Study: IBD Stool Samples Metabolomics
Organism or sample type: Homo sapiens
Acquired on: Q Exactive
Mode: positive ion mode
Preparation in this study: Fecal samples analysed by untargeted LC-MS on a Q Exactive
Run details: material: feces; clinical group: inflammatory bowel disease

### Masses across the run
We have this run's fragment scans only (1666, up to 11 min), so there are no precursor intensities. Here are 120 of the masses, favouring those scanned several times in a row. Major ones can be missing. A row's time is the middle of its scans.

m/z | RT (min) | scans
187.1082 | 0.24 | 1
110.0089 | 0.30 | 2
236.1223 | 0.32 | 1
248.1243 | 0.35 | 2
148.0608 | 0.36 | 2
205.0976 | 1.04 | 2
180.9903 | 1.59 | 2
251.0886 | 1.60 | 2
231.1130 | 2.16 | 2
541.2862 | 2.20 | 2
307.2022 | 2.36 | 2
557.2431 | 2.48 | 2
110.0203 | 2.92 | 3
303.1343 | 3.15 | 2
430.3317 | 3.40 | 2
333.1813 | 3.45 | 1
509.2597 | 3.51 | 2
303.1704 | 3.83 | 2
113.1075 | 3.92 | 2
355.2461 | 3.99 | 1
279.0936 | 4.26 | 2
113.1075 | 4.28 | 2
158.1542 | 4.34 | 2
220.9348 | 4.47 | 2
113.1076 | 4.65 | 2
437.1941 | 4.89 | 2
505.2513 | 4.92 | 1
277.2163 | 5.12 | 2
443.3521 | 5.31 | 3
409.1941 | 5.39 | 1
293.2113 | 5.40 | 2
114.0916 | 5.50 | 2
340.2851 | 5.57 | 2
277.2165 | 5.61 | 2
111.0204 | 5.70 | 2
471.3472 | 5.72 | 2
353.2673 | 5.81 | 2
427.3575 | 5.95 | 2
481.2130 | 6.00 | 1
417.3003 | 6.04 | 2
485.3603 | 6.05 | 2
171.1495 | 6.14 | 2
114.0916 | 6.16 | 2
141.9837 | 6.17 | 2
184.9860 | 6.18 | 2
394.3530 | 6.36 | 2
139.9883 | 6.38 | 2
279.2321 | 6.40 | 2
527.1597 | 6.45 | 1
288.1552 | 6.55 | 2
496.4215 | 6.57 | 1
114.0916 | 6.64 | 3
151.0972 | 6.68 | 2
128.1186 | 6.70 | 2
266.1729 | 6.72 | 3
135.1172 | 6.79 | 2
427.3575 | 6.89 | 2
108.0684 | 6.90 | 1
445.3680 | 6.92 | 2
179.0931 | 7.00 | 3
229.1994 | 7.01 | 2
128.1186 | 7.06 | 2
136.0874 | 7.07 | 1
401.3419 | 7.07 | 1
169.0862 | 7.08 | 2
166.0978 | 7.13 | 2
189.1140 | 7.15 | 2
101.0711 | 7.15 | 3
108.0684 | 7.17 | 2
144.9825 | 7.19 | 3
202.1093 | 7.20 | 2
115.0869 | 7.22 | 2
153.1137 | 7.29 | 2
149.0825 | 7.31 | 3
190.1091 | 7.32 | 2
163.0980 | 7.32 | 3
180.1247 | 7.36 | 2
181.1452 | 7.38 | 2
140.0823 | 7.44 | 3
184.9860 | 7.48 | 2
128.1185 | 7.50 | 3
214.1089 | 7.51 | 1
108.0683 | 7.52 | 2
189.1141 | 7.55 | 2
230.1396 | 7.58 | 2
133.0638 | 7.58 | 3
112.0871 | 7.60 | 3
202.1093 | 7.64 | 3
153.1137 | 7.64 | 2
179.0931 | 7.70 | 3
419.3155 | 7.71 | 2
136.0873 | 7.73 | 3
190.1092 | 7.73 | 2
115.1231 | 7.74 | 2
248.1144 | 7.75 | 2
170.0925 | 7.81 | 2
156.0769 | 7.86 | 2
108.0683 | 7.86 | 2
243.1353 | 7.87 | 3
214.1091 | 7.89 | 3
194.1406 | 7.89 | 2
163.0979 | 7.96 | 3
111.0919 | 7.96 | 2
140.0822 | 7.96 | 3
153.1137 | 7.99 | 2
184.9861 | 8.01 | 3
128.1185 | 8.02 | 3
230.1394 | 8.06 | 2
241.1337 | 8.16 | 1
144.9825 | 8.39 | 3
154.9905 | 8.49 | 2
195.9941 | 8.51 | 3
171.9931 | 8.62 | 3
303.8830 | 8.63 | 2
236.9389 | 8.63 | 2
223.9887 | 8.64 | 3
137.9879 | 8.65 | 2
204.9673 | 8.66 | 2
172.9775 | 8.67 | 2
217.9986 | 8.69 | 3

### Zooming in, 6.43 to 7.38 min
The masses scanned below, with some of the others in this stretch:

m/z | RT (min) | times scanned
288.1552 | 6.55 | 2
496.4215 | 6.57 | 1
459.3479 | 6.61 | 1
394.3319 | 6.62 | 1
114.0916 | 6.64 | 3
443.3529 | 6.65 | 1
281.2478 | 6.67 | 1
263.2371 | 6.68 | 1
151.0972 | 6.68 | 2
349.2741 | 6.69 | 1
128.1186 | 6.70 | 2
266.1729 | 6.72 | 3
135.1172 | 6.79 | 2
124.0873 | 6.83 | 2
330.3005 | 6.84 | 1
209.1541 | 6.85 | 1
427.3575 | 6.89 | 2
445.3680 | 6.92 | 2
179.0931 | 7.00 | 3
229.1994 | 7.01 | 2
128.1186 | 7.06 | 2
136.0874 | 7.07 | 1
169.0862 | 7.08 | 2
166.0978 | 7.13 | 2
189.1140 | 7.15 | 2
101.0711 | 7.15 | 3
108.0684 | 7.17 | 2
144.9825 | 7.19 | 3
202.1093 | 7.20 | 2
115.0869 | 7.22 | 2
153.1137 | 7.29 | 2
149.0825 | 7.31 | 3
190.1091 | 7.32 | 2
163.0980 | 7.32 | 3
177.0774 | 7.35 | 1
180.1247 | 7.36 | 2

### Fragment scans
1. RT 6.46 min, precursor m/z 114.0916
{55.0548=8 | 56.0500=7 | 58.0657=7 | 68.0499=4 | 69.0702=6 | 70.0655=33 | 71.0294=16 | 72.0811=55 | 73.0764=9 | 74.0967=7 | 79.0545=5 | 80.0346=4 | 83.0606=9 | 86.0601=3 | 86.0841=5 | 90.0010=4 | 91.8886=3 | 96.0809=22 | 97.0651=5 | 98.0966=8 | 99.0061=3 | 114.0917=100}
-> Composition C6H12NO+; not identified further. (p = 1.00).
Peaks:
m/z 114.0917 precursor
m/z 97.0651 C6H9O+
m/z 96.0809 C6H10N+
m/z 86.0601 C4H8NO+
m/z 79.0545 C6H7+
m/z 72.0811 C4H10N+
m/z 70.0655 C4H8N+
m/z 69.0702 C5H9+
m/z 68.0499 C4H6N+
m/z 58.0657 C3H8N+
m/z 56.0500 C3H6N+
m/z 55.0548 C4H7+

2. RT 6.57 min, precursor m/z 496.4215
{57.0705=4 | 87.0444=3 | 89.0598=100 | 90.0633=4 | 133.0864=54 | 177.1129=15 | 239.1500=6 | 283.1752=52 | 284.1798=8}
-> Ion C26H58NO7+, likely [M+NH4]+ of C26H54O7; structure open. (p = 0.91).
Peaks:
m/z 283.1752 C12H27O7+
m/z 239.1500 C10H23O6+

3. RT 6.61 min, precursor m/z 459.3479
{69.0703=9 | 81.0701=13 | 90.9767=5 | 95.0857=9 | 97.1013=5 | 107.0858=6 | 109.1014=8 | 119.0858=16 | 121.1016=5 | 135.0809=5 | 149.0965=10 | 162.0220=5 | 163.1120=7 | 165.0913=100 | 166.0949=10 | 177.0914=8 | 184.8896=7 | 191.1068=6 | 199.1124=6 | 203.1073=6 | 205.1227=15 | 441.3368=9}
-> Composition C29H47O4+; not identified further. (p = 1.00). Likely class: Prenol lipids.
Peaks:
m/z 441.3368 C29H45O3+
m/z 205.1227 C13H17O2+
m/z 203.1073 C13H15O2+
m/z 199.1124 C14H15O+
m/z 191.1068 C12H15O2+
m/z 177.0914 C11H13O2+
m/z 165.0913 C10H13O2+
m/z 163.1120 C11H15O+
m/z 149.0965 C10H13O+
m/z 135.0809 C9H11O+
m/z 121.1016 C9H13+
m/z 119.0858 C9H11+
m/z 109.1014 C8H13+
m/z 107.0858 C8H11+
m/z 97.1013 C7H13+
m/z 95.0857 C7H11+
m/z 81.0701 C6H9+
m/z 69.0703 C5H9+

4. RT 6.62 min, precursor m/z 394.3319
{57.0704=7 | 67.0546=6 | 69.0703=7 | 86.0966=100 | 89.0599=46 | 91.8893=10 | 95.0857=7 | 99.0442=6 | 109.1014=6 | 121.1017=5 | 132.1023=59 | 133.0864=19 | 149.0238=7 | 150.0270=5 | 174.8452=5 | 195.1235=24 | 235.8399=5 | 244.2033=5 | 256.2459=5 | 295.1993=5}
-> Ion C24H44NO3+, likely [M+H]+ of C24H43NO3; structure open. (p = 0.94). Likely class: Carboxylic acids and derivatives.
Peaks:
m/z 132.1023 C6H14NO2+
m/z 121.1017 C9H13+
m/z 109.1014 C8H13+
m/z 99.0442 C5H7O2+
m/z 95.0857 C7H11+
m/z 86.0966 C5H12N+
m/z 69.0703 C5H9+
m/z 67.0546 C5H7+
m/z 57.0704 C4H9+

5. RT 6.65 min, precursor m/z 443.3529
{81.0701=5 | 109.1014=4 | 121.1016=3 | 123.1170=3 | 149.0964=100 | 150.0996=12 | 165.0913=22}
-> Composition C29H47O3+; not identified further. (p = 0.99). Likely class: Prenol lipids.
Peaks:
m/z 165.0913 C10H13O2+
m/z 149.0964 C10H13O+
m/z 109.1014 C8H13+
m/z 81.0701 C6H9+

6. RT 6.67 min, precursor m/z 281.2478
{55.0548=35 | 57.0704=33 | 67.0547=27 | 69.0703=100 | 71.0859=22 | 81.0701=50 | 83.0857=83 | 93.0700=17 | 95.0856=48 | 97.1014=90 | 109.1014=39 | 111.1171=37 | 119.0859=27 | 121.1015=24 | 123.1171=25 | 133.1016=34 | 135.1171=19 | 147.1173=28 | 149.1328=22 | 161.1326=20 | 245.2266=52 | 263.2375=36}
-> Composition C18H33O2+; not identified further. (p = 1.00). Likely class: Fatty Acyls.
Peaks:
m/z 263.2375 C18H31O+
m/z 245.2266 C18H29+
m/z 149.1328 C11H17+
m/z 147.1173 C11H15+
m/z 135.1171 C10H15+
m/z 133.1016 C10H13+
m/z 123.1171 C9H15+
m/z 121.1015 C9H13+
m/z 119.0859 C9H11+
m/z 111.1171 C8H15+
m/z 109.1014 C8H13+
m/z 97.1014 C7H13+
m/z 95.0856 C7H11+
m/z 93.0700 C7H9+
m/z 83.0857 C6H11+
m/z 81.0701 C6H9+
m/z 71.0859 C5H11+
m/z 69.0703 C5H9+
m/z 67.0547 C5H7+
m/z 57.0704 C4H9+
m/z 55.0548 C4H7+

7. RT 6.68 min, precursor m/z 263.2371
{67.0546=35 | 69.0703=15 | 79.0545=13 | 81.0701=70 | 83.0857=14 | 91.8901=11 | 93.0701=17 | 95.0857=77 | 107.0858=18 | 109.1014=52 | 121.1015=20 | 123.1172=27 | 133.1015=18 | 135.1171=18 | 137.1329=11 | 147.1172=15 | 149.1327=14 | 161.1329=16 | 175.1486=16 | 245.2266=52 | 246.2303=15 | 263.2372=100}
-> Composition C18H31O+; not identified further. (p = 1.00). Likely class: Fatty Acyls.
Peaks:
m/z 263.2372 precursor
m/z 245.2266 C18H29+
m/z 175.1486 C13H19+
m/z 161.1329 C12H17+
m/z 149.1327 C11H17+
m/z 147.1172 C11H15+
m/z 137.1329 C10H17+
m/z 135.1171 C10H15+
m/z 133.1015 C10H13+
m/z 123.1172 C9H15+
m/z 121.1015 C9H13+
m/z 109.1014 C8H13+
m/z 107.0858 C8H11+
m/z 95.0857 C7H11+
m/z 93.0701 C7H9+
m/z 83.0857 C6H11+
m/z 81.0701 C6H9+
m/z 79.0545 C6H7+
m/z 69.0703 C5H9+
m/z 67.0546 C5H7+

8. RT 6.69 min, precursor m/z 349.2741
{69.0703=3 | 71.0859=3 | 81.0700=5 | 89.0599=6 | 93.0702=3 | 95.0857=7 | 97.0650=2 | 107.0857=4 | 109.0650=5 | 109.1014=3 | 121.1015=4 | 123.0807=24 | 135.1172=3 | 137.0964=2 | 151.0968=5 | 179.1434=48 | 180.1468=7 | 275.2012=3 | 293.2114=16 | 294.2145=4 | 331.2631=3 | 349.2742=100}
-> Composition C22H37O3+; not identified further. (p = 0.99).
Peaks:
m/z 349.2742 precursor
m/z 331.2631 C22H35O2+
m/z 293.2114 C18H29O3+
m/z 275.2012 C18H27O2+
m/z 179.1434 C12H19O+
m/z 137.0964 C9H13O+
m/z 135.1172 C10H15+
m/z 123.0807 C8H11O+
m/z 121.1015 C9H13+
m/z 109.1014 C8H13+
m/z 109.0650 C7H9O+
m/z 107.0857 C8H11+
m/z 97.0650 C6H9O+
m/z 95.0857 C7H11+
m/z 93.0702 C7H9+
m/z 81.0700 C6H9+
m/z 71.0859 C5H11+
m/z 69.0703 C5H9+

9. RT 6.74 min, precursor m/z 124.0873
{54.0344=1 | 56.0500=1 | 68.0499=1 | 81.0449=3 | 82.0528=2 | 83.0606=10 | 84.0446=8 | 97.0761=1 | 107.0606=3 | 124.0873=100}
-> Composition C6H10N3+; not identified further. (p = 0.96).
Peaks:
m/z 124.0873 precursor
m/z 107.0606 C6H7N2+
m/z 97.0761 C5H9N2+
m/z 83.0606 C4H7N2+
m/z 81.0449 C4H5N2+
m/z 68.0499 C4H6N+
m/z 56.0500 C3H6N+
m/z 54.0344 C3H4N+

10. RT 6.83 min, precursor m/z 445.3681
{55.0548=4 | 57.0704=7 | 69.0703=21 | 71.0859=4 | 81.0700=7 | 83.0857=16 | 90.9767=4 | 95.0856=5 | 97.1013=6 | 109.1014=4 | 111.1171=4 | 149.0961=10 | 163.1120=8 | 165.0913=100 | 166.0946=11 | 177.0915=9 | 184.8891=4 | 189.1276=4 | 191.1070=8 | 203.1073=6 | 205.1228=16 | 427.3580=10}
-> Ion C29H49O3+, likely [M+H]+ of C29H48O3; structure open. (p = 0.84).
Peaks:
m/z 427.3580 C29H47O2+
m/z 205.1228 C13H17O2+
m/z 203.1073 C13H15O2+
m/z 191.1070 C12H15O2+
m/z 177.0915 C11H13O2+
m/z 165.0913 C10H13O2+
m/z 163.1120 C11H15O+
m/z 149.0961 C10H13O+
m/z 97.1013 C7H13+
m/z 95.0856 C7H11+
m/z 83.0857 C6H11+
m/z 81.0700 C6H9+
m/z 69.0703 C5H9+
m/z 57.0704 C4H9+
m/z 55.0548 C4H7+
Candidates for C29H48O3 [M+H]+, with the chance of each:
0.17 Cc1c(C)c2c(c(C)c1O)CC(=O)C(C)(CCCC(C)CCCC(C)CCCC(C)C)O2
0.06 Cc1c(C)c2c(c(C)c1O)CCC(C)(CCCC(C)CCCC(C)CCCC1(C)CO1)O2 (in silico)
0.77 something else

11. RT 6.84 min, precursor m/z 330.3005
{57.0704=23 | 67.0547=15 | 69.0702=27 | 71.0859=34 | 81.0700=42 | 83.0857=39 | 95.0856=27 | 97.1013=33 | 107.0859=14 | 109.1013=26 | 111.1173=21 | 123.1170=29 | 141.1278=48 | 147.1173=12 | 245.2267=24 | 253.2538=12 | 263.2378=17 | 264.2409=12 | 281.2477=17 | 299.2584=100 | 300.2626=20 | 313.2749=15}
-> Composition C19H40NO3+; not identified further. (p = 1.00).
Peaks:
m/z 313.2749 C19H37O3+
m/z 299.2584 C18H35O3+
m/z 281.2477 C18H33O2+
m/z 263.2378 C18H31O+
m/z 253.2538 C17H33O+
m/z 245.2267 C18H29+
m/z 147.1173 C11H15+
m/z 141.1278 C9H17O+
m/z 123.1170 C9H15+
m/z 111.1173 C8H15+
m/z 109.1013 C8H13+
m/z 107.0859 C8H11+
m/z 97.1013 C7H13+
m/z 95.0856 C7H11+
m/z 83.0857 C6H11+
m/z 81.0700 C6H9+
m/z 71.0859 C5H11+
m/z 69.0702 C5H9+
m/z 67.0547 C5H7+
m/z 57.0704 C4H9+

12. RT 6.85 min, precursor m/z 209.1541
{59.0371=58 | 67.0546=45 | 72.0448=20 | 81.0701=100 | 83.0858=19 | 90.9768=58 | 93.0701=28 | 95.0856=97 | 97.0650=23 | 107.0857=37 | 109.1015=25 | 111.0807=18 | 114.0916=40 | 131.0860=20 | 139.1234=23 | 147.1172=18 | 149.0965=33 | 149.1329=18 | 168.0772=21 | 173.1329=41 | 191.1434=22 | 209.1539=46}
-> Composition C13H21O2+; not identified further. (p = 1.00).
Peaks:
m/z 209.1539 precursor
m/z 191.1434 C13H19O+
m/z 173.1329 C13H17+
m/z 149.1329 C11H17+
m/z 149.0965 C10H13O+
m/z 147.1172 C11H15+
m/z 131.0860 C10H11+
m/z 111.0807 C7H11O+
m/z 109.1015 C8H13+
m/z 107.0857 C8H11+
m/z 97.0650 C6H9O+
m/z 95.0856 C7H11+
m/z 93.0701 C7H9+
m/z 83.0858 C6H11+
m/z 81.0701 C6H9+
m/z 67.0546 C5H7+

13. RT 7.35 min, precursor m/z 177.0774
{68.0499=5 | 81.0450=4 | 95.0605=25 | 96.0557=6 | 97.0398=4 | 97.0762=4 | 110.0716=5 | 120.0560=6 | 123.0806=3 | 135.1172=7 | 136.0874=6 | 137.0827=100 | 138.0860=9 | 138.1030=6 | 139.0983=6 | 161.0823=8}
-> Composition C8H9N4O+; not identified further. (p = 0.96).
Peaks:
m/z 120.0560 C6H6N3+
m/z 110.0716 C5H8N3+
m/z 96.0557 C4H6N3+
m/z 95.0605 C5H7N2+
m/z 81.0450 C4H5N2+
m/z 68.0499 C4H6N+

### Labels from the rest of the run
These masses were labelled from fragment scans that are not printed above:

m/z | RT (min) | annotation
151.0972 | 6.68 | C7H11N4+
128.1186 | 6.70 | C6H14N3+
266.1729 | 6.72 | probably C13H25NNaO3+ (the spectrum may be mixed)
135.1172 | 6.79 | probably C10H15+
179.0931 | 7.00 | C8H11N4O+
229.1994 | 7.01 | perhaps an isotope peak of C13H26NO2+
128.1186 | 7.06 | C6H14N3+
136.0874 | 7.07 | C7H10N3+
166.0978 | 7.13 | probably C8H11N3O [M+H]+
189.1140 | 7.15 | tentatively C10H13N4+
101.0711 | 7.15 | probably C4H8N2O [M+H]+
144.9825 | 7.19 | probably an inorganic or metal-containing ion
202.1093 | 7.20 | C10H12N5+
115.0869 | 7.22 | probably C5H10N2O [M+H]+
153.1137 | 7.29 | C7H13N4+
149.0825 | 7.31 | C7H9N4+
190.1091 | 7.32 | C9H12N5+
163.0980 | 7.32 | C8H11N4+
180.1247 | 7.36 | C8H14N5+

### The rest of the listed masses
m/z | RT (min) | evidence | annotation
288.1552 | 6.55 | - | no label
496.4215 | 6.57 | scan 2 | probably C26H54O7 [M+NH4]+, in a PEG-type series, so probably a contaminant
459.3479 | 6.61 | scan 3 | C29H47O4+
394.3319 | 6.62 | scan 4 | probably C24H43NO3 [M+H]+
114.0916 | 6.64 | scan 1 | C6H12NO+
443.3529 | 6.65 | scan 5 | C29H47O3+
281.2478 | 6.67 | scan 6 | C18H33O2+
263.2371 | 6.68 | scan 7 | C18H31O+
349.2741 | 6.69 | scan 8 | C22H37O3+
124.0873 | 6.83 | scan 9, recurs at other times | C6H10N3+ (perhaps background, or a peak's tail)
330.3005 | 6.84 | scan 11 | C19H40NO3+
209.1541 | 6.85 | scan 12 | C13H21O2+
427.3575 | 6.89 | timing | probably [M+H-H2O]+ of the molecule that gives 445.3680 (C29H48O3)
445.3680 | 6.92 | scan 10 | probably C29H48O3 [M+H]+
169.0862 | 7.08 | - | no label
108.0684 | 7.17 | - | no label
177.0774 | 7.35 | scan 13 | C8H9N4O+

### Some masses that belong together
- At 6.92 min, 2 masses probably come from one molecule, C29H48O3: 445.3680 [M+H]+ and 427.3575 [M+H-H2O]+.